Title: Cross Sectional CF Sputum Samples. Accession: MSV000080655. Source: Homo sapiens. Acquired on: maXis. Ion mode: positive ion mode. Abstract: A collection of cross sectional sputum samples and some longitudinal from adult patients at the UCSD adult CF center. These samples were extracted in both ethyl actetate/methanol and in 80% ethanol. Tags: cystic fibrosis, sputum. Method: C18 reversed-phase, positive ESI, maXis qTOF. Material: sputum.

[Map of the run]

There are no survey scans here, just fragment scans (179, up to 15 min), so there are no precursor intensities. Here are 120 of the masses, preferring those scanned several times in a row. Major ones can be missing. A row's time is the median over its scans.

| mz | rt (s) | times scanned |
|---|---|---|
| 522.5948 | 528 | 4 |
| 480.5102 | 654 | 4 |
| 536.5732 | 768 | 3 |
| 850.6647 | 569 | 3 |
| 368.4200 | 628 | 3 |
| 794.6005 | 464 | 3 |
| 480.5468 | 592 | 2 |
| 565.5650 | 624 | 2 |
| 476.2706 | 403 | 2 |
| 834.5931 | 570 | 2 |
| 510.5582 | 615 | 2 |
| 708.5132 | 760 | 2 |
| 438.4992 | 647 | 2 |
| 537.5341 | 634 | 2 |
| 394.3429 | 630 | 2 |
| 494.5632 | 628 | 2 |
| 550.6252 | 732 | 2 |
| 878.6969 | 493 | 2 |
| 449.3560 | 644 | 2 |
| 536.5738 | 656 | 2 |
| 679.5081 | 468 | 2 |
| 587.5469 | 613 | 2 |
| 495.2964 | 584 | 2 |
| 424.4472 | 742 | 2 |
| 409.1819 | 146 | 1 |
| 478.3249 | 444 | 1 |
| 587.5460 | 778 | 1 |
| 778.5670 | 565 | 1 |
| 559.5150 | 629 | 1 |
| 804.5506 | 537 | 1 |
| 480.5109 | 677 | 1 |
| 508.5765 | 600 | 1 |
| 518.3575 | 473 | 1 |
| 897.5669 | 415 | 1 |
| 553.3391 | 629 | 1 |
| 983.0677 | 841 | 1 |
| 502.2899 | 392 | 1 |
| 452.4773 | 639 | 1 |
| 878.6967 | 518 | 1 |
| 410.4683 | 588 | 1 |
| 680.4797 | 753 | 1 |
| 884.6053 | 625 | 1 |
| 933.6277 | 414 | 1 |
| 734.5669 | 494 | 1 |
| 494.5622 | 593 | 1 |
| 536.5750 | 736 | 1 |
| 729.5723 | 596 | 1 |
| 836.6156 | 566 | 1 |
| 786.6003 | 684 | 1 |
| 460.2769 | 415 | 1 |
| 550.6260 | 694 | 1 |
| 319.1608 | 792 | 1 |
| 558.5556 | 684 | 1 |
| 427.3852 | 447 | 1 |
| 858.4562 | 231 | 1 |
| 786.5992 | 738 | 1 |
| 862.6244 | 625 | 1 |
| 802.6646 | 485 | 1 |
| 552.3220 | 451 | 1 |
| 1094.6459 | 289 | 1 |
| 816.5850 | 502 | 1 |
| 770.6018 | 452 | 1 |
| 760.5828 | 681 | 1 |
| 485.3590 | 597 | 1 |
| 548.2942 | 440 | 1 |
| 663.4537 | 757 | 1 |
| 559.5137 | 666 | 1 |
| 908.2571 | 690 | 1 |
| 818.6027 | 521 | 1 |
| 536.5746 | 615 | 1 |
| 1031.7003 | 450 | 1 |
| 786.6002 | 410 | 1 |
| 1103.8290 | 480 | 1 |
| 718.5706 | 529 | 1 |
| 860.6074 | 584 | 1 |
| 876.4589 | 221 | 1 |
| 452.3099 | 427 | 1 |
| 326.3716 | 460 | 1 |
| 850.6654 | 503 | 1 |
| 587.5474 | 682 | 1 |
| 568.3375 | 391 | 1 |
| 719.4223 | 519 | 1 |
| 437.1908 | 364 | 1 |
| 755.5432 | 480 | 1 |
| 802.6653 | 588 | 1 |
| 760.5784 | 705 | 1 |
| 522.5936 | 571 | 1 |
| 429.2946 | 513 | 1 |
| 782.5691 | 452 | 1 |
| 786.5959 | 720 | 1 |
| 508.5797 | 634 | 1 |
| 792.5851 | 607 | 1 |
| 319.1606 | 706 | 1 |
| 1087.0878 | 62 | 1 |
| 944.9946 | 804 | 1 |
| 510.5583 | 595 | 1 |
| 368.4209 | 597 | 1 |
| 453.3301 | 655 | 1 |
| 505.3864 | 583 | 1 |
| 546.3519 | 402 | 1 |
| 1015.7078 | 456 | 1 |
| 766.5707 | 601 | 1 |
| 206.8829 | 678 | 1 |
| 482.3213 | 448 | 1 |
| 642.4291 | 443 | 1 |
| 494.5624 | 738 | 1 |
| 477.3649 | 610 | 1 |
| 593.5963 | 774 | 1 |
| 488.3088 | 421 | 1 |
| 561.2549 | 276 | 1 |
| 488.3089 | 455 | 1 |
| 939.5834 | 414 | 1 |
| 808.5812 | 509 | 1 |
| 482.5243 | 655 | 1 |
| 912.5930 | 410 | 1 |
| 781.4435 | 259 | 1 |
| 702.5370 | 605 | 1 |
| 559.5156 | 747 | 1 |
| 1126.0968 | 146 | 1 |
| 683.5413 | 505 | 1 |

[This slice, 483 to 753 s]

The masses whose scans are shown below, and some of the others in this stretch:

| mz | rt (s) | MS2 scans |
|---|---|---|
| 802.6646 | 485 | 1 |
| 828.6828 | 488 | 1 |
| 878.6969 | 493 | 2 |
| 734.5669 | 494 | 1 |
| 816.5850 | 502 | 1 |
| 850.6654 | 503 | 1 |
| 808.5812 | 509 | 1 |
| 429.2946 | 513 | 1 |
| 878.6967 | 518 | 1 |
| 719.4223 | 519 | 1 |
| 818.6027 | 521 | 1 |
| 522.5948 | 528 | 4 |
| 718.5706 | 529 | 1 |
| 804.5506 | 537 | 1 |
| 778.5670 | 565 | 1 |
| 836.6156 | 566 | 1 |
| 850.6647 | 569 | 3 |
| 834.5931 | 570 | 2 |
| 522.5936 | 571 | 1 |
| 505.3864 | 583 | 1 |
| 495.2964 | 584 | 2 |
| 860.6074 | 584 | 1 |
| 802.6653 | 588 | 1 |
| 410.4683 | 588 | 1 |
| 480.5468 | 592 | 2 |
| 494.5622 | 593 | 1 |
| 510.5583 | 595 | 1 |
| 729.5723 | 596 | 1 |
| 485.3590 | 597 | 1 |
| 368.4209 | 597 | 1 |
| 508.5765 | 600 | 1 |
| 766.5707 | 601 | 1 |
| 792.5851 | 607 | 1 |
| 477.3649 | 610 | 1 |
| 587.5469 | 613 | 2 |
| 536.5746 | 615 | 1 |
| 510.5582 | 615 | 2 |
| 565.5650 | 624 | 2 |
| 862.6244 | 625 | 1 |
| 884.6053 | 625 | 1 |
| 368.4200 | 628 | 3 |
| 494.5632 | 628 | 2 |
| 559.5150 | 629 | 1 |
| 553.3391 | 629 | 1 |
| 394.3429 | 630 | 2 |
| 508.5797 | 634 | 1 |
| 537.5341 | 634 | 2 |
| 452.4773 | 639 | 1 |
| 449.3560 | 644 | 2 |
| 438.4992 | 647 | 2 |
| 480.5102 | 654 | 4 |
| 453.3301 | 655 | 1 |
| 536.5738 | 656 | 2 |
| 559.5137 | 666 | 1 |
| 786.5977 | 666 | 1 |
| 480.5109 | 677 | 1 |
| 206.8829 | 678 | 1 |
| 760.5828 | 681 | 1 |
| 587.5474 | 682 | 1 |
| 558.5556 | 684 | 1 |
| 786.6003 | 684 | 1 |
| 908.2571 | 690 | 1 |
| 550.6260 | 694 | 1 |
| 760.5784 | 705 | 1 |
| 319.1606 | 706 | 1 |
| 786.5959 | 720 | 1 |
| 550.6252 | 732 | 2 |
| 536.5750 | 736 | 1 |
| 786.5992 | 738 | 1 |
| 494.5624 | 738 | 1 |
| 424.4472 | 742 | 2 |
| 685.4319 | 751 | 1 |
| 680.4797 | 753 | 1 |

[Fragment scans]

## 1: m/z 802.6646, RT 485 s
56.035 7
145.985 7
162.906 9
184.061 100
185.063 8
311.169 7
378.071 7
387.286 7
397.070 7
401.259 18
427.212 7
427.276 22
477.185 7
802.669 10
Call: Tentatively the lipid PC O-38:1 (C46H92NO7P, [M+H]+). This scan alone may not settle the call. Estimated probability 0.63.

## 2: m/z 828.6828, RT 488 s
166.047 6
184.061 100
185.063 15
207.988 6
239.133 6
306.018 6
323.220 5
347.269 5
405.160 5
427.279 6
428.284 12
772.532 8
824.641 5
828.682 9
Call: Tentatively the lipid PC O-40:2 (C48H94NO7P, [M+H]+). This scan alone may not settle the call. Estimated probability 0.64.
Peak assignments:
- 323.220 C19H31O4+
- 347.269 C19H40O3P+
- 828.682 C48H95NO7P+ (precursor)

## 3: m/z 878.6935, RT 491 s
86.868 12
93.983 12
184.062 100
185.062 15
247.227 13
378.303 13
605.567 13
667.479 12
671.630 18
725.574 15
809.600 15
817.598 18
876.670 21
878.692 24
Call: Tentative composition C52H97NO7P+. This scan alone may not settle the call. Much of the strong signal is not assigned to this ion.

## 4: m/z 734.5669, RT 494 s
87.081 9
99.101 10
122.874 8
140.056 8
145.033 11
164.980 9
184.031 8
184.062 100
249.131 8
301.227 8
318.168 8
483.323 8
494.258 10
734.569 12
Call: Tentative composition C40H81NO8P+. Much of the strong signal is not assigned to this ion.

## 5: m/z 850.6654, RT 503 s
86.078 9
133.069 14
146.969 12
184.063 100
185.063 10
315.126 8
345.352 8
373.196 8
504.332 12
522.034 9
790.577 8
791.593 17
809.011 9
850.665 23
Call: Tentatively the lipid PC O-40:2 (C48H94NO7P, [M+Na]+). This ion alone may not settle the call. Estimated probability 0.68.
Peak assignments:
- 345.352 C25H45+
- 791.593 C45H85NaO7P+
- 850.665 C48H94NNaO7P+ (precursor)

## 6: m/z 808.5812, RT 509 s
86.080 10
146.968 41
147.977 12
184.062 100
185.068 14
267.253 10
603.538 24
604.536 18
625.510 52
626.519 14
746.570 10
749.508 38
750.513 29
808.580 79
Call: Tentative composition C44H84NNaO8P+. Estimated probability 0.58. Likely class: Glycerophospholipids.
Peak assignments:
- 147.977 CH4NNaO4P+
- 749.508 C41H75NaO8P+
- 750.513 C41H76NaO8P+•
- 808.580 C44H84NNaO8P+ (precursor)

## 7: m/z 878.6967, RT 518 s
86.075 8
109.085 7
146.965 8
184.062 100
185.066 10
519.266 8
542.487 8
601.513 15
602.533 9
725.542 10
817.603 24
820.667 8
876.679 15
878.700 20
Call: Tentative composition C52H97NO7P+. This scan alone may not settle the call. Much of the strong signal is not assigned to this ion.

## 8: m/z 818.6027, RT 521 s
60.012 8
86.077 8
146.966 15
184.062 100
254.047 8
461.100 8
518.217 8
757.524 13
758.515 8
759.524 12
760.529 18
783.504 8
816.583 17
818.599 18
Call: Tentative composition C48H85NO7P+. This scan alone may not settle the call.

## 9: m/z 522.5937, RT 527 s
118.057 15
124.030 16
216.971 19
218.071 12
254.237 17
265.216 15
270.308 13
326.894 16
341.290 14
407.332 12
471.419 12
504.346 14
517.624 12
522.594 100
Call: Tentative composition C36H76N+. This scan alone may not settle the call. Much of the strong signal is not assigned to this ion.

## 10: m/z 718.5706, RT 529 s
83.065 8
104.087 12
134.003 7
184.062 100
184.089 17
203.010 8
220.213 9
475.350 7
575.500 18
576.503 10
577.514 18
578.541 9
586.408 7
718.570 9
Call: Tentative composition C40H81NO7P+. This scan alone may not settle the call.

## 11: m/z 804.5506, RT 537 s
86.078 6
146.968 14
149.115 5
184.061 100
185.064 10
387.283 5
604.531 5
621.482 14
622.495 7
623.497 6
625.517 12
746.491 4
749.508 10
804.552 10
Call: Tentatively the lipid PC O-36:5;O (C44H80NO8P, [M+Na]+). Estimated probability 0.58.

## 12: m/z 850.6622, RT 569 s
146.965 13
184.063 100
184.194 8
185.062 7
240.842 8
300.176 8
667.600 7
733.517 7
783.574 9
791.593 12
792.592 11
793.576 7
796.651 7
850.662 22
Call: Tentative composition C50H93NO7P+. This scan alone may not settle the call. Much of the strong signal is not assigned to this ion.

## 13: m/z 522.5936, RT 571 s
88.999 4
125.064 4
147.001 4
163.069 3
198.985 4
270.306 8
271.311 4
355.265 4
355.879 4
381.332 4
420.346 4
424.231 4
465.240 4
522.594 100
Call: Tentative composition C36H76N+. This scan alone may not settle the call.

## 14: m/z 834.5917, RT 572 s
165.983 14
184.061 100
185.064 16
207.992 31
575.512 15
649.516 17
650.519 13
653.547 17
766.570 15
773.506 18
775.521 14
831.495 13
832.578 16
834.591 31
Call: C44H84NO13+; most likely C44H83NO13 as [M+H]+. No structure assigned. This scan alone may not settle the call. Estimated probability 0.84.
Peak assignments:
- 650.519 C35H72NO9+
- 653.547 C43H73O4+
- 766.570 C40H80NO12+
- 775.521 C41H75O13+
- 834.591 C44H84NO13+ (precursor)

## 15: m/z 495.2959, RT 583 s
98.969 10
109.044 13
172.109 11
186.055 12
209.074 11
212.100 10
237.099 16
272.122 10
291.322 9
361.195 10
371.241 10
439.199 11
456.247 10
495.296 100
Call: Tentative composition C29H45NaO3P+. This ion alone may not settle the call.

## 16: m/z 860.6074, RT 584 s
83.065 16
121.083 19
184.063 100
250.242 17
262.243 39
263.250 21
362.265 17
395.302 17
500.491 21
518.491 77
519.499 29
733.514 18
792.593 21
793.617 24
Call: Composition C46H86NO13+; not identified further. This scan alone may not settle the call. Much of the strong signal is not assigned to this ion.

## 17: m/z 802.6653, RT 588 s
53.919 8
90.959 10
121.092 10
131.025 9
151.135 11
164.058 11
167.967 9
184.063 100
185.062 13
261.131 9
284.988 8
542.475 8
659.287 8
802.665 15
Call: Tentative composition C46H93NO7P+. This scan alone may not settle the call.

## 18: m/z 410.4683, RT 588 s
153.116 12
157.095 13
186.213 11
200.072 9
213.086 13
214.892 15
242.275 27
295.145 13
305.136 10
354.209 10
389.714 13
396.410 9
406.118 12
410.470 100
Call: Tentative composition C28H60N+. This scan alone may not settle the call. Much of the strong signal is not assigned to this ion.

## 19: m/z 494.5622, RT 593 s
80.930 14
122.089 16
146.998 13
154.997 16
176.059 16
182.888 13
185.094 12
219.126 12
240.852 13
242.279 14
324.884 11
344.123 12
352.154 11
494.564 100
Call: Tentative composition C34H72N+. This scan alone may not settle the call. Much of the strong signal is not assigned to this ion.

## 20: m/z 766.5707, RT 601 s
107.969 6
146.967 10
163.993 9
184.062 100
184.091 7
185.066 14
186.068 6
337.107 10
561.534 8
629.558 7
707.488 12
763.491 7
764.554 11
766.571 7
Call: Tentative composition C44H81NO7P+. This scan alone may not settle the call.

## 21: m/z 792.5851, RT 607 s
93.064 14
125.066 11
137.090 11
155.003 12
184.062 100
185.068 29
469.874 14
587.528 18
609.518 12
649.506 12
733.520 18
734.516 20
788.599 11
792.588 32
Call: Tentative composition C46H83NO7P+. This scan alone may not settle the call.

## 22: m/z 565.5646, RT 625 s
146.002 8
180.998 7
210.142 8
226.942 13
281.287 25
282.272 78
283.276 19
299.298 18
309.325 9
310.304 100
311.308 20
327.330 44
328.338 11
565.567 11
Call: Tentative composition C36H73N2O2+. Much of the strong signal is not assigned to this ion.

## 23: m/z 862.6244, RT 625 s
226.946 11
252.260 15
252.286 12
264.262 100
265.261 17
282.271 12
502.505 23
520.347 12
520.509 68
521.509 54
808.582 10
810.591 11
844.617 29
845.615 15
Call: Composition C46H88NO13+; not identified further.

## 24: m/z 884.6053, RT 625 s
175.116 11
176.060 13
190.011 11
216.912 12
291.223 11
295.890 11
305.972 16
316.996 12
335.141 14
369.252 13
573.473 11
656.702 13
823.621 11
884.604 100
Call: Composition C46H87NNaO13+; not identified further. This ion alone may not settle the call.

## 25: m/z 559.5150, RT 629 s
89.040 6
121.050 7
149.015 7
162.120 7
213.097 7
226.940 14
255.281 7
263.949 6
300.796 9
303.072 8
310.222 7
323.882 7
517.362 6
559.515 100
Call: Tentative composition C34H68N2NaO2+. This ion alone may not settle the call.

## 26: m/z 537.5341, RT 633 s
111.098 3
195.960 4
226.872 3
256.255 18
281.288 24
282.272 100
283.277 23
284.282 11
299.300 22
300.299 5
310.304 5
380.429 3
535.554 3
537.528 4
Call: Tentative composition C34H69N2O2+. Much of the strong signal is not assigned to this ion.

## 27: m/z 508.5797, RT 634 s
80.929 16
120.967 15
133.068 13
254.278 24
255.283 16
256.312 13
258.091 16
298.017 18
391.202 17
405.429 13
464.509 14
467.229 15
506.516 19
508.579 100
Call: Tentative composition C35H74N+. This scan alone may not settle the call. Much of the strong signal is not assigned to this ion.

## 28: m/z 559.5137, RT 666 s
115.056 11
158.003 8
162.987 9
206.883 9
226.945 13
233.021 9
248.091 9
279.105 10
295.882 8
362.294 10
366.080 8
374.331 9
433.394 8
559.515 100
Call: Tentative composition C34H68N2NaO2+. This ion alone may not settle the call.

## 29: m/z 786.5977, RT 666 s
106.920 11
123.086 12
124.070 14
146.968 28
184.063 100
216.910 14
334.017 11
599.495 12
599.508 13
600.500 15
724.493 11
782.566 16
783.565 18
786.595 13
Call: Tentative composition C44H85NO8P+. This scan alone may not settle the call.

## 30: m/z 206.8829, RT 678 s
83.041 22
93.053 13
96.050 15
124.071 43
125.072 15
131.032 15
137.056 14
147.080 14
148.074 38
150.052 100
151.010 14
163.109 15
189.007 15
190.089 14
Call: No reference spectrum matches. No confident formula.

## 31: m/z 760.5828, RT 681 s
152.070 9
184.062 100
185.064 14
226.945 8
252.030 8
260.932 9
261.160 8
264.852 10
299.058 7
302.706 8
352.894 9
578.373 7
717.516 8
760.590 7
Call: Tentative composition C42H83NO8P+. This scan alone may not settle the call.

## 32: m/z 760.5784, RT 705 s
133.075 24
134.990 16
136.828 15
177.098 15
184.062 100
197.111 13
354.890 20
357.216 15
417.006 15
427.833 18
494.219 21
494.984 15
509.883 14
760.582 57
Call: Tentative composition C42H83NO8P+. This scan alone may not settle the call. Much of the strong signal is not assigned to this ion.

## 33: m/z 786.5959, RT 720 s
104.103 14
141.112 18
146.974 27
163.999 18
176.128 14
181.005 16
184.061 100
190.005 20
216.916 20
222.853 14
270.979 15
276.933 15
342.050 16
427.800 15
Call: Tentative composition C44H85NO8P+. This scan alone may not settle the call. Much of the strong signal is not assigned to this ion.

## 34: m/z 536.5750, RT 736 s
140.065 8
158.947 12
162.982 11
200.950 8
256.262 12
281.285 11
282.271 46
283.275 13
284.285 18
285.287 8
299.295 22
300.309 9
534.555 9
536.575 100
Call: Tentative composition C36H74NO+. This scan alone may not settle the call. Much of the strong signal is not assigned to this ion.

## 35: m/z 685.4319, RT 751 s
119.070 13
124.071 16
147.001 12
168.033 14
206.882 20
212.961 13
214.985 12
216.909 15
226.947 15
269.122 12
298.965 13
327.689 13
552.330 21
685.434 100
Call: Tentative composition C42H63NaO4P+. This ion alone may not settle the call.

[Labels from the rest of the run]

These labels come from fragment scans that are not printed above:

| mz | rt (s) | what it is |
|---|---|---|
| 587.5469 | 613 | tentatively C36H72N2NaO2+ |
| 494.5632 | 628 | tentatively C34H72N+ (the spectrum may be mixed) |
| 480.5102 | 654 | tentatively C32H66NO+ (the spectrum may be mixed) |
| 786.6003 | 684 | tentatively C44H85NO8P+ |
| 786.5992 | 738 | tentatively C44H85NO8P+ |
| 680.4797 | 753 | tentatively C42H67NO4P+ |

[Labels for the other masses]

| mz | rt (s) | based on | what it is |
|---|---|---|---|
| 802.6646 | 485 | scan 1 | tentatively PC O-38:1, C46H92NO7P [M+H]+ |
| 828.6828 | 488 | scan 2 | tentatively PC O-40:2, C48H94NO7P [M+H]+ |
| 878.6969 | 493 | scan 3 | tentatively C52H97NO7P+ (the spectrum may be mixed) |
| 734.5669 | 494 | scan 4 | tentatively C40H81NO8P+ (the spectrum may be mixed) |
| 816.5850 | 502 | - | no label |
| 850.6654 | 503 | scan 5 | tentatively PC O-40:2, C48H94NO7P [M+Na]+ |
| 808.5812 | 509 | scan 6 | tentatively C44H84NNaO8P+ |
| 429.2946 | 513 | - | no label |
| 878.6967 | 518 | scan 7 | tentatively C52H97NO7P+ (the spectrum may be mixed) |
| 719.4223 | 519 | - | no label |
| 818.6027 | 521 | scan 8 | tentatively C48H85NO7P+ |
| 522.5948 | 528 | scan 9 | tentatively C36H76N+ (the spectrum may be mixed) |
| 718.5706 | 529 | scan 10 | tentatively C40H81NO7P+ |
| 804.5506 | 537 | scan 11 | tentatively PC O-36:5;O, C44H80NO8P [M+Na]+ |
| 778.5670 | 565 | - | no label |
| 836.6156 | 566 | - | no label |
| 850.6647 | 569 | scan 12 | tentatively C50H93NO7P+ (the spectrum may be mixed) |
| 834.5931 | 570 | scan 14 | probably C44H83NO13 [M+H]+ |
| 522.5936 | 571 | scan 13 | tentatively C36H76N+ |
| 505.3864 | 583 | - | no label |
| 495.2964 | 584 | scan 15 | tentatively C29H45NaO3P+ |
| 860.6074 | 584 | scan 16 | probably C46H86NO13+ (the spectrum may be mixed) |
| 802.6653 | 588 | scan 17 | tentatively C46H93NO7P+ |
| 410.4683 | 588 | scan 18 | tentatively C28H60N+ (the spectrum may be mixed) |
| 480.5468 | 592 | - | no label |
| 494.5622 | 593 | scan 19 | tentatively C34H72N+ (the spectrum may be mixed) |
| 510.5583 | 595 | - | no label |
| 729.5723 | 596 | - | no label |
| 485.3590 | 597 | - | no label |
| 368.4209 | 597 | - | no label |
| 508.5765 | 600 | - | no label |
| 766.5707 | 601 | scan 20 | tentatively C44H81NO7P+ |
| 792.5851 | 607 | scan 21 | tentatively C46H83NO7P+ |
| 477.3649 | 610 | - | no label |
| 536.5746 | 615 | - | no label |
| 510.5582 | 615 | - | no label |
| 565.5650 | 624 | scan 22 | tentatively C36H73N2O2+ (the spectrum may be mixed) |
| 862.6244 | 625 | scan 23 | probably C46H88NO13+ |
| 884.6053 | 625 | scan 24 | probably C46H87NNaO13+ |
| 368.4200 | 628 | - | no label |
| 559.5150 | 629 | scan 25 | tentatively C34H68N2NaO2+ |
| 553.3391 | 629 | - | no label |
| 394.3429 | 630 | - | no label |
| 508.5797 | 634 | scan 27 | tentatively C35H74N+ (the spectrum may be mixed) |
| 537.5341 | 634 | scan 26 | tentatively C34H69N2O2+ (the spectrum may be mixed) |
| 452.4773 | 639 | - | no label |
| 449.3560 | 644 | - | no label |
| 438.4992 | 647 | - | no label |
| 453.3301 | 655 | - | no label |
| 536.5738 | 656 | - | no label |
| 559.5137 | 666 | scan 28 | tentatively C34H68N2NaO2+ |
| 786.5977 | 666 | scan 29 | tentatively C44H85NO8P+ |
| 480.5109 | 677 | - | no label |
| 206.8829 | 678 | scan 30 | no label |
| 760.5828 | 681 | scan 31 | tentatively C42H83NO8P+ |
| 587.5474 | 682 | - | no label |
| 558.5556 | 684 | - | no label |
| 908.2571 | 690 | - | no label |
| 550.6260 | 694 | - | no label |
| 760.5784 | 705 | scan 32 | tentatively C42H83NO8P+ (the spectrum may be mixed) |
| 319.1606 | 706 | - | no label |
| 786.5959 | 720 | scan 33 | tentatively C44H85NO8P+ (the spectrum may be mixed) |
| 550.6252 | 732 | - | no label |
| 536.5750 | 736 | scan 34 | tentatively C36H74NO+ (the spectrum may be mixed) |
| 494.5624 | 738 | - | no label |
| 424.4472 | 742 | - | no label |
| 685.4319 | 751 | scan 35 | tentatively C42H63NaO4P+ |